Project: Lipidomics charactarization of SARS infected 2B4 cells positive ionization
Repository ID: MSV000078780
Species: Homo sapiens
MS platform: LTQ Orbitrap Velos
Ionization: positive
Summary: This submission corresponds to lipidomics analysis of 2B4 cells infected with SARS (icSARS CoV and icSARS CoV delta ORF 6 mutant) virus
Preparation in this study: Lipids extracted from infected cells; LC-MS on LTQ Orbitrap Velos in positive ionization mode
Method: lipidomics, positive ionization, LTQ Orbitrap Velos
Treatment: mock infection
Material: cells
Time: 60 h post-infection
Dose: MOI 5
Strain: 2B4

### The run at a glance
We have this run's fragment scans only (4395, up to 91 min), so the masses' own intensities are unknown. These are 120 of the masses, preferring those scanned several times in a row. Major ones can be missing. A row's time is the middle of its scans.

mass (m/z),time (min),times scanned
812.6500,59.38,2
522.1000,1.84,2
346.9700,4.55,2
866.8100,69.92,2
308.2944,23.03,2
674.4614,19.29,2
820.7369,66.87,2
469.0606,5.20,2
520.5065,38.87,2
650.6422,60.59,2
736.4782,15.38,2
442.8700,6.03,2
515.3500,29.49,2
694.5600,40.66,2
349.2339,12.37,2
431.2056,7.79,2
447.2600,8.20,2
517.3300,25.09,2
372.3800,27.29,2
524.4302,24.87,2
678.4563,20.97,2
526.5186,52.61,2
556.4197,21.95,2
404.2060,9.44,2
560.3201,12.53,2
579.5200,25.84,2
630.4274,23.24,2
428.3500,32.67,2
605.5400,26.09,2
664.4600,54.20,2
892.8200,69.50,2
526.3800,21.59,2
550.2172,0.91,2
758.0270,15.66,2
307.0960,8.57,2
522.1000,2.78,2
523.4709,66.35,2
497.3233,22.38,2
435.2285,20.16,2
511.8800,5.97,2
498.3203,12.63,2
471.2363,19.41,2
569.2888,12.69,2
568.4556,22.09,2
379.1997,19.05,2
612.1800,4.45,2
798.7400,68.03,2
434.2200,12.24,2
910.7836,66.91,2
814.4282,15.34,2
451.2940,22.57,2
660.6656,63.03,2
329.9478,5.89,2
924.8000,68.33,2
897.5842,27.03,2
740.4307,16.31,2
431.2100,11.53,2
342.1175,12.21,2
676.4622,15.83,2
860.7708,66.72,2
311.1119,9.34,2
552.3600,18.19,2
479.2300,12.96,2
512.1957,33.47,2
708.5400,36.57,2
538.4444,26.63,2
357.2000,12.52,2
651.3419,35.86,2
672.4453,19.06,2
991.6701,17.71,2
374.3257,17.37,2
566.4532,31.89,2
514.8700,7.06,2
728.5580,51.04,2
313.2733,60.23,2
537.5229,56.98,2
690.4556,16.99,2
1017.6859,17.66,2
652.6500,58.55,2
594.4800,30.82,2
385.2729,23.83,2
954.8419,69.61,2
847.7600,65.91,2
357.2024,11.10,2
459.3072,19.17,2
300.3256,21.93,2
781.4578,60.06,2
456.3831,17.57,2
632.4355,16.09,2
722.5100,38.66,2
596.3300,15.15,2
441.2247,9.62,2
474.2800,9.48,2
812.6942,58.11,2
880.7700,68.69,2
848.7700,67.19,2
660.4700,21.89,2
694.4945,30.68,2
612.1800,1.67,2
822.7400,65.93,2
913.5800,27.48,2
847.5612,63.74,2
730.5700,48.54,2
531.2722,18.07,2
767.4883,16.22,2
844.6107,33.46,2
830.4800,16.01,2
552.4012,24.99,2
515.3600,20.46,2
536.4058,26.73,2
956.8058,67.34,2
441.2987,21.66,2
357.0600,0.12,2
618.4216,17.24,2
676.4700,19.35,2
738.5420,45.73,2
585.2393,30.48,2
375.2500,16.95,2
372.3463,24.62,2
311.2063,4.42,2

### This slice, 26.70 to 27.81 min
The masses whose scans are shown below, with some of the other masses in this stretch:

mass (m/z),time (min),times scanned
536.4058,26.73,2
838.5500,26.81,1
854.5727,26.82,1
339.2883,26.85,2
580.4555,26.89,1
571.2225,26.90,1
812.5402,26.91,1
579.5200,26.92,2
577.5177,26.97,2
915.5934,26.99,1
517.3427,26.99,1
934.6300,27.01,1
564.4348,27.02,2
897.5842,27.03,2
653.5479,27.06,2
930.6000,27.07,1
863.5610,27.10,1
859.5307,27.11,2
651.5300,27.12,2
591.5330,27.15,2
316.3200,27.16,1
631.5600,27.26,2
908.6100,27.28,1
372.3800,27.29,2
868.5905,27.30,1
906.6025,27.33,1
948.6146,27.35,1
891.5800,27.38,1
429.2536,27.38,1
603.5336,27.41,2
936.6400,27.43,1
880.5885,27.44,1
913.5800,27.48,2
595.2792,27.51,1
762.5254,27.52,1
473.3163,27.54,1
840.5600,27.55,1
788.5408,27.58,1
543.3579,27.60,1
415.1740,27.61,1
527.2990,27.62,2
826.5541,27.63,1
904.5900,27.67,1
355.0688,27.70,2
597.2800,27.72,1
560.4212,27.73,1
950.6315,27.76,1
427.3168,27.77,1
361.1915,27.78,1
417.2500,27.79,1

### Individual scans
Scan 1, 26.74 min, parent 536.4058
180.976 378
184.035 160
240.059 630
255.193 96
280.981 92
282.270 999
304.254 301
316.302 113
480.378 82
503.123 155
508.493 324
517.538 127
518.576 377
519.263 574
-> Ion formula C28H59NO6P+; adduct and structure open. This scan alone may not settle the call.

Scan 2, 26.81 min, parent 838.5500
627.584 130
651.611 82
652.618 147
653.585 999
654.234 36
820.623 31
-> Ion formula probably C46H79NO10P+. What was isolated is the M+2 isotope of that ion.

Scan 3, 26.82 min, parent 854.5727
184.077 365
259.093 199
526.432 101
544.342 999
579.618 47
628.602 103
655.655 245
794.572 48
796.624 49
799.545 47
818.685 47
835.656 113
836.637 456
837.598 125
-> Ion formula probably C43H85NO13P+.

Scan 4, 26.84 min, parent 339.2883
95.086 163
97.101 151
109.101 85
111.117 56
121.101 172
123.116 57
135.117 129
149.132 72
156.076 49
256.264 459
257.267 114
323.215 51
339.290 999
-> Ion formula probably C21H39O3+.
Peak formulas, by exact mass:
- 95.086 C7H11+
- 97.101 C7H13+
- 109.101 C8H13+
- 111.117 C8H15+
- 121.101 C9H13+
- 135.117 C10H15+
- 149.132 C11H17+
- 339.290 C21H39O3+ (precursor)

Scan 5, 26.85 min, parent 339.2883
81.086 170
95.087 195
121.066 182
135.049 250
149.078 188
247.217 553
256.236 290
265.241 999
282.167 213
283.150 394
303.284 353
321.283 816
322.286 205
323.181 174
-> Ion formula probably C21H39O3+. This scan alone may not settle the call. Some main peaks are unassigned, so the spectrum may be mixed.

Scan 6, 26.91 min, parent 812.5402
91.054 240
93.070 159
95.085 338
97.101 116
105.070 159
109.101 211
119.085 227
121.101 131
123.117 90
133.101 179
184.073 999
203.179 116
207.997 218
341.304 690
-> [M+H]+ of PS 38:4, C44H78NO10P.
Peak formulas, by exact mass:
- 91.054 C7H7+
- 93.070 C7H9+
- 95.085 C7H11+
- 97.101 C7H13+
- 105.070 C8H9+
- 109.101 C8H13+
- 119.085 C9H11+
- 121.101 C9H13+
- 123.117 C9H15+
- 133.101 C10H13+
- 184.073 C5H15NO4P+
- 203.179 C15H23+
- 341.304 C21H41O3+

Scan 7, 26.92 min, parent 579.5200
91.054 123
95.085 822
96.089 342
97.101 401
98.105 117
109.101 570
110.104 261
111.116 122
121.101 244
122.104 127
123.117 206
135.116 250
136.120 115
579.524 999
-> By mass alone: 135.116 C10H15+, 123.117 C9H15+, 121.101 C9H13+, 111.116 C8H15+, 109.101 C8H13+, 97.101 C7H13+, 95.085 C7H11+, 91.054 C7H7+.

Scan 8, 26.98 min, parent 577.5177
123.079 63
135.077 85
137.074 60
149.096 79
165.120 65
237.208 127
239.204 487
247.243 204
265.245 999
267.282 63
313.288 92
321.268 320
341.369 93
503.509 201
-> Ion formula C37H69O4+; adduct and structure open. This scan alone may not settle the call. Some main peaks are unassigned, so the spectrum may be mixed.

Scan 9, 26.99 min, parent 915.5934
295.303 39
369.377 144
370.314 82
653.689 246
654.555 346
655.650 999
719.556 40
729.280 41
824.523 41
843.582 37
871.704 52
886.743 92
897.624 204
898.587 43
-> Ion formula probably C49H88O13P+. This scan alone may not settle the call. Some main peaks are unassigned, so the spectrum may be mixed.

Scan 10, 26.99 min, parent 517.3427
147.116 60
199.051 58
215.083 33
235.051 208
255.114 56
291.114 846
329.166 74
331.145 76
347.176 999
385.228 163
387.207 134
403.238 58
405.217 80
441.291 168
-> Ion formula probably C31H50O4P+.
Peak formulas, by exact mass:
- 147.116 C11H15+
- 199.051 C9H12O3P+
- 235.051 C12H12O3P+
- 255.114 C13H20O3P+
- 291.114 C16H20O3P+
- 331.145 C19H24O3P+
- 347.176 C20H28O3P+
- 387.207 C23H32O3P+
- 403.238 C24H36O3P+
- 405.217 C23H34O4P+

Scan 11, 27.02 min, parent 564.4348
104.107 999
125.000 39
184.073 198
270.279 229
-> Ion formula probably C30H63NO6P+. This scan alone may not settle the call.
Peak formulas, by exact mass:
- 104.107 C5H14NO+
- 184.073 C5H15NO4P+
- 270.279 C17H36NO+

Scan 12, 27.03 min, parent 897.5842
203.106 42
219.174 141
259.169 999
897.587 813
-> Ion formula probably C49H86O12P+. Another ion of the same compound would help confirm this.
Peak formulas, by exact mass:
- 203.106 C13H15O2+
- 219.174 C15H23O+
- 259.169 C17H23O2+
- 897.587 C49H86O12P+ (precursor)

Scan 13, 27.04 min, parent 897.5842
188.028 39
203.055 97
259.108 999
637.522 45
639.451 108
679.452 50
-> Ion formula probably C49H86O12P+. Another ion of the same compound would help confirm this.
Peak formulas, by exact mass:
- 203.055 C8H11O6+
- 259.108 C12H20O4P+
- 637.522 C35H73O9+
- 679.452 C35H68O10P+

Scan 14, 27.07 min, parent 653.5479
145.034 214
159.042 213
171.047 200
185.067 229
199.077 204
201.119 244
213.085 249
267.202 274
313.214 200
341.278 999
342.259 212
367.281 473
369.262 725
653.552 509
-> Ion formula C43H73O4+; adduct and structure open. This scan alone may not settle the call. Some main peaks are unassigned, so the spectrum may be mixed.

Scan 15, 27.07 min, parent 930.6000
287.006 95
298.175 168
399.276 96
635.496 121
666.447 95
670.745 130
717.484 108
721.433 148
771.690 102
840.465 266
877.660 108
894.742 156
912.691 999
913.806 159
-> Ion formula probably C49H89NO13P+. This scan alone may not settle the call. Some main peaks are unassigned, so the spectrum may be mixed.

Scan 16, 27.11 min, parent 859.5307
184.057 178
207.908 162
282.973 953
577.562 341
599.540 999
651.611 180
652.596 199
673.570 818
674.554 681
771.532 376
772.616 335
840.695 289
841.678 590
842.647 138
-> Ion formula probably C43H81NaO13P+. This scan alone may not settle the call.

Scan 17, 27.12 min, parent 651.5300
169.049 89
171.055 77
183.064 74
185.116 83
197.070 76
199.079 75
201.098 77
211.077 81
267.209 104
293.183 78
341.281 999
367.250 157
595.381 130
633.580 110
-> Ion formula C43H71O4+; adduct and structure open. This scan alone may not settle the call.

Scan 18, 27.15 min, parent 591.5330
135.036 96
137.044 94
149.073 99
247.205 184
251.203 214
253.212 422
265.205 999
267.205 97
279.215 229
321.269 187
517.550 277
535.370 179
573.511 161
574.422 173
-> Ion formula probably C38H71O4+. This scan alone may not settle the call. Some main peaks are unassigned, so the spectrum may be mixed.

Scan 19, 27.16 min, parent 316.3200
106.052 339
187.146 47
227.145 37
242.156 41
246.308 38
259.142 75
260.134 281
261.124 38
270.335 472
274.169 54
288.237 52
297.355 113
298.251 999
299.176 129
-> Ion formula probably C19H42NO2+. Some main peaks are unassigned, so the spectrum may be mixed.

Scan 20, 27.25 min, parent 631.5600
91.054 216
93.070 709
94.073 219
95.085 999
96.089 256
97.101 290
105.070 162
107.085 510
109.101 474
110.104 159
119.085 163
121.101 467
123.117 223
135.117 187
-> Tentative formulas, best first: C36H75N2O6+ 0.84. The first would be C36H71NO6 as [M+NH4]+. Under C36H75N2O6+: fragments: 135.117 C10H15+, 123.117 C9H15+, 121.101 C9H13+, 119.085 C9H11+, 109.101 C8H13+, 107.085 C8H11+, 105.070 C8H9+, 97.101 C7H13+, 95.085 C7H11+, 93.070 C7H9+, 91.054 C7H7+.

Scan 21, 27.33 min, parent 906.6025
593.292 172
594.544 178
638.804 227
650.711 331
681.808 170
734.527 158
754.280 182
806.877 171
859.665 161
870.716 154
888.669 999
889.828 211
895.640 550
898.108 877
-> Ion formula probably C47H89NO13P+. Another ion of the same compound would help confirm this. Some main peaks are unassigned, so the spectrum may be mixed.

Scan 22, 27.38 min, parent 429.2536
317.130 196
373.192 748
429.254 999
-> Mass differences fit C4H8 to 373.192. Tentative formulas, best first: C26H38O3P+ 0.20.

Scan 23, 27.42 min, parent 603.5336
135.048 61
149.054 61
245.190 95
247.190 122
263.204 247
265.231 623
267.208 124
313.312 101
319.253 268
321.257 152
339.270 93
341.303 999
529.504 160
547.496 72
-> Ion formula probably C39H71O4+.

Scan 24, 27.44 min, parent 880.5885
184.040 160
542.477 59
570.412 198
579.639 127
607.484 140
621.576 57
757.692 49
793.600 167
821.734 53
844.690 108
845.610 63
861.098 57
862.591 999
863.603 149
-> Ion formula probably C45H87NO13P+.

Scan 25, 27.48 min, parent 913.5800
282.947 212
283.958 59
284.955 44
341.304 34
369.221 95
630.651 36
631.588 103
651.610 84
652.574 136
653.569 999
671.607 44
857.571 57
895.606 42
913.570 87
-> Ion C47H87NaO13P+, likely [M+Na]+ of C47H87O13P; structure open. This scan alone may not settle the call.
Peak formulas, by exact mass:
- 369.221 C27H29O+
- 651.610 C45H79O2+
- 652.574 C42H77NaO3+•
- 913.570 C47H87NaO13P+ (precursor)

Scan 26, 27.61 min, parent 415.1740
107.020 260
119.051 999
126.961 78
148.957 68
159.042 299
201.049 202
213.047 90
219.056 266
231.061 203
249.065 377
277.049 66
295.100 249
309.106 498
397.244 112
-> Ion formula C23H27O7+; adduct and structure open. This scan alone may not settle the call. Some main peaks are unassigned, so the spectrum may be mixed.

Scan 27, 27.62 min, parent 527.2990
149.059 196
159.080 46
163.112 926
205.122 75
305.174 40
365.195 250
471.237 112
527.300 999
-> Ion formula probably C31H43O7+.
Peak formulas, by exact mass:
- 149.059 C9H9O2+
- 159.080 C11H11O+
- 163.112 C11H15O+
- 205.122 C13H17O2+
- 305.174 C18H25O4+
- 365.195 C20H29O6+
- 471.237 C27H35O7+
- 527.300 C31H43O7+ (precursor)

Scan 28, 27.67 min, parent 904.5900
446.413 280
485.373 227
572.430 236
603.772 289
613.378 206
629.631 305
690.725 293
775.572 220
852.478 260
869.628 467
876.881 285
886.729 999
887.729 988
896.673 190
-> Ion formula probably C47H87NO13P+. Some main peaks are unassigned, so the spectrum may be mixed.

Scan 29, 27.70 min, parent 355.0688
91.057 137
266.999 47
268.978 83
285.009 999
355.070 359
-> Reads as siloxane background ion.

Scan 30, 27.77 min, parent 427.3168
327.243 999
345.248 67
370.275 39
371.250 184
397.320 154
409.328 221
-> Tentative formulas, best first: C23H43N2O5+ 0.35.

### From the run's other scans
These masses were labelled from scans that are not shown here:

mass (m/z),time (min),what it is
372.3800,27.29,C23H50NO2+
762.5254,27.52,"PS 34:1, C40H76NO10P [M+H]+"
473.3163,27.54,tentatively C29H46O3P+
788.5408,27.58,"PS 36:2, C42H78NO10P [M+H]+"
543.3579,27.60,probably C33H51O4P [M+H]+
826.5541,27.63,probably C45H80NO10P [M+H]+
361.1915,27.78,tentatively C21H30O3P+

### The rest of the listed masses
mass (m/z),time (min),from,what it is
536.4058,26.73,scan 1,probably C28H59NO6P+
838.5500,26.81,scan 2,perhaps an isotope peak of C46H79NO10P+
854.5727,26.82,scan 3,tentatively C43H85NO13P+
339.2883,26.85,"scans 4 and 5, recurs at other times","tentatively C21H39O3+ (perhaps background, or a peak's tail)"
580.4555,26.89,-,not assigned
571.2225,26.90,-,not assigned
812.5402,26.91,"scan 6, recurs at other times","PS 38:4, C44H78NO10P [M+H]+ (perhaps background, or a peak's tail)"
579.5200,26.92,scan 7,not assigned
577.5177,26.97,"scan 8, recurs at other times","probably C37H69O4+ (the spectrum may be mixed) (perhaps background, or a peak's tail)"
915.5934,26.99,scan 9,tentatively C49H88O13P+ (the spectrum may be mixed)
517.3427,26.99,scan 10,tentatively C31H50O4P+
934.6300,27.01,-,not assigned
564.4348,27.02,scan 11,tentatively C30H63NO6P+
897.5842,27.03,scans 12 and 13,tentatively C49H86O12P+
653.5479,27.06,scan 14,probably C43H73O4+ (the spectrum may be mixed)
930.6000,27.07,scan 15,tentatively C49H89NO13P+ (the spectrum may be mixed)
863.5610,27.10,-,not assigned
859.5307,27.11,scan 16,tentatively C43H81NaO13P+
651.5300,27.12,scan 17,probably C43H71O4+
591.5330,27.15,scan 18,tentatively C38H71O4+ (the spectrum may be mixed)
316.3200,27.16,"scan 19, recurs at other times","tentatively C19H42NO2+ (the spectrum may be mixed) (perhaps background, or a peak's tail)"
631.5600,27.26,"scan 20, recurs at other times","not assigned (perhaps background, or a peak's tail)"
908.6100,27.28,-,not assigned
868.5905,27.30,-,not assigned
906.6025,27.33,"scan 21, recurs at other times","tentatively C47H89NO13P+ (the spectrum may be mixed) (perhaps background, or a peak's tail)"
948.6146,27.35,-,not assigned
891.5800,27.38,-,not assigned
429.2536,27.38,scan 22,not assigned
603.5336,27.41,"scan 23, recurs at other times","tentatively C39H71O4+ (perhaps background, or a peak's tail)"
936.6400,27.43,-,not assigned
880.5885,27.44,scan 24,tentatively C45H87NO13P+
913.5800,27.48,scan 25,probably C47H87O13P [M+Na]+
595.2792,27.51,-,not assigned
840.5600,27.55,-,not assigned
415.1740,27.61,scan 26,probably C23H27O7+ (the spectrum may be mixed)
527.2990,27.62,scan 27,tentatively C31H43O7+
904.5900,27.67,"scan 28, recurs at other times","tentatively C47H87NO13P+ (the spectrum may be mixed) (perhaps background, or a peak's tail)"
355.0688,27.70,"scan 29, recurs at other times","probably a siloxane background ion (perhaps background, or a peak's tail)"
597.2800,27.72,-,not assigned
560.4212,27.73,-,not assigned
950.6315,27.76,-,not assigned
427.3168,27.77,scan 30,not assigned
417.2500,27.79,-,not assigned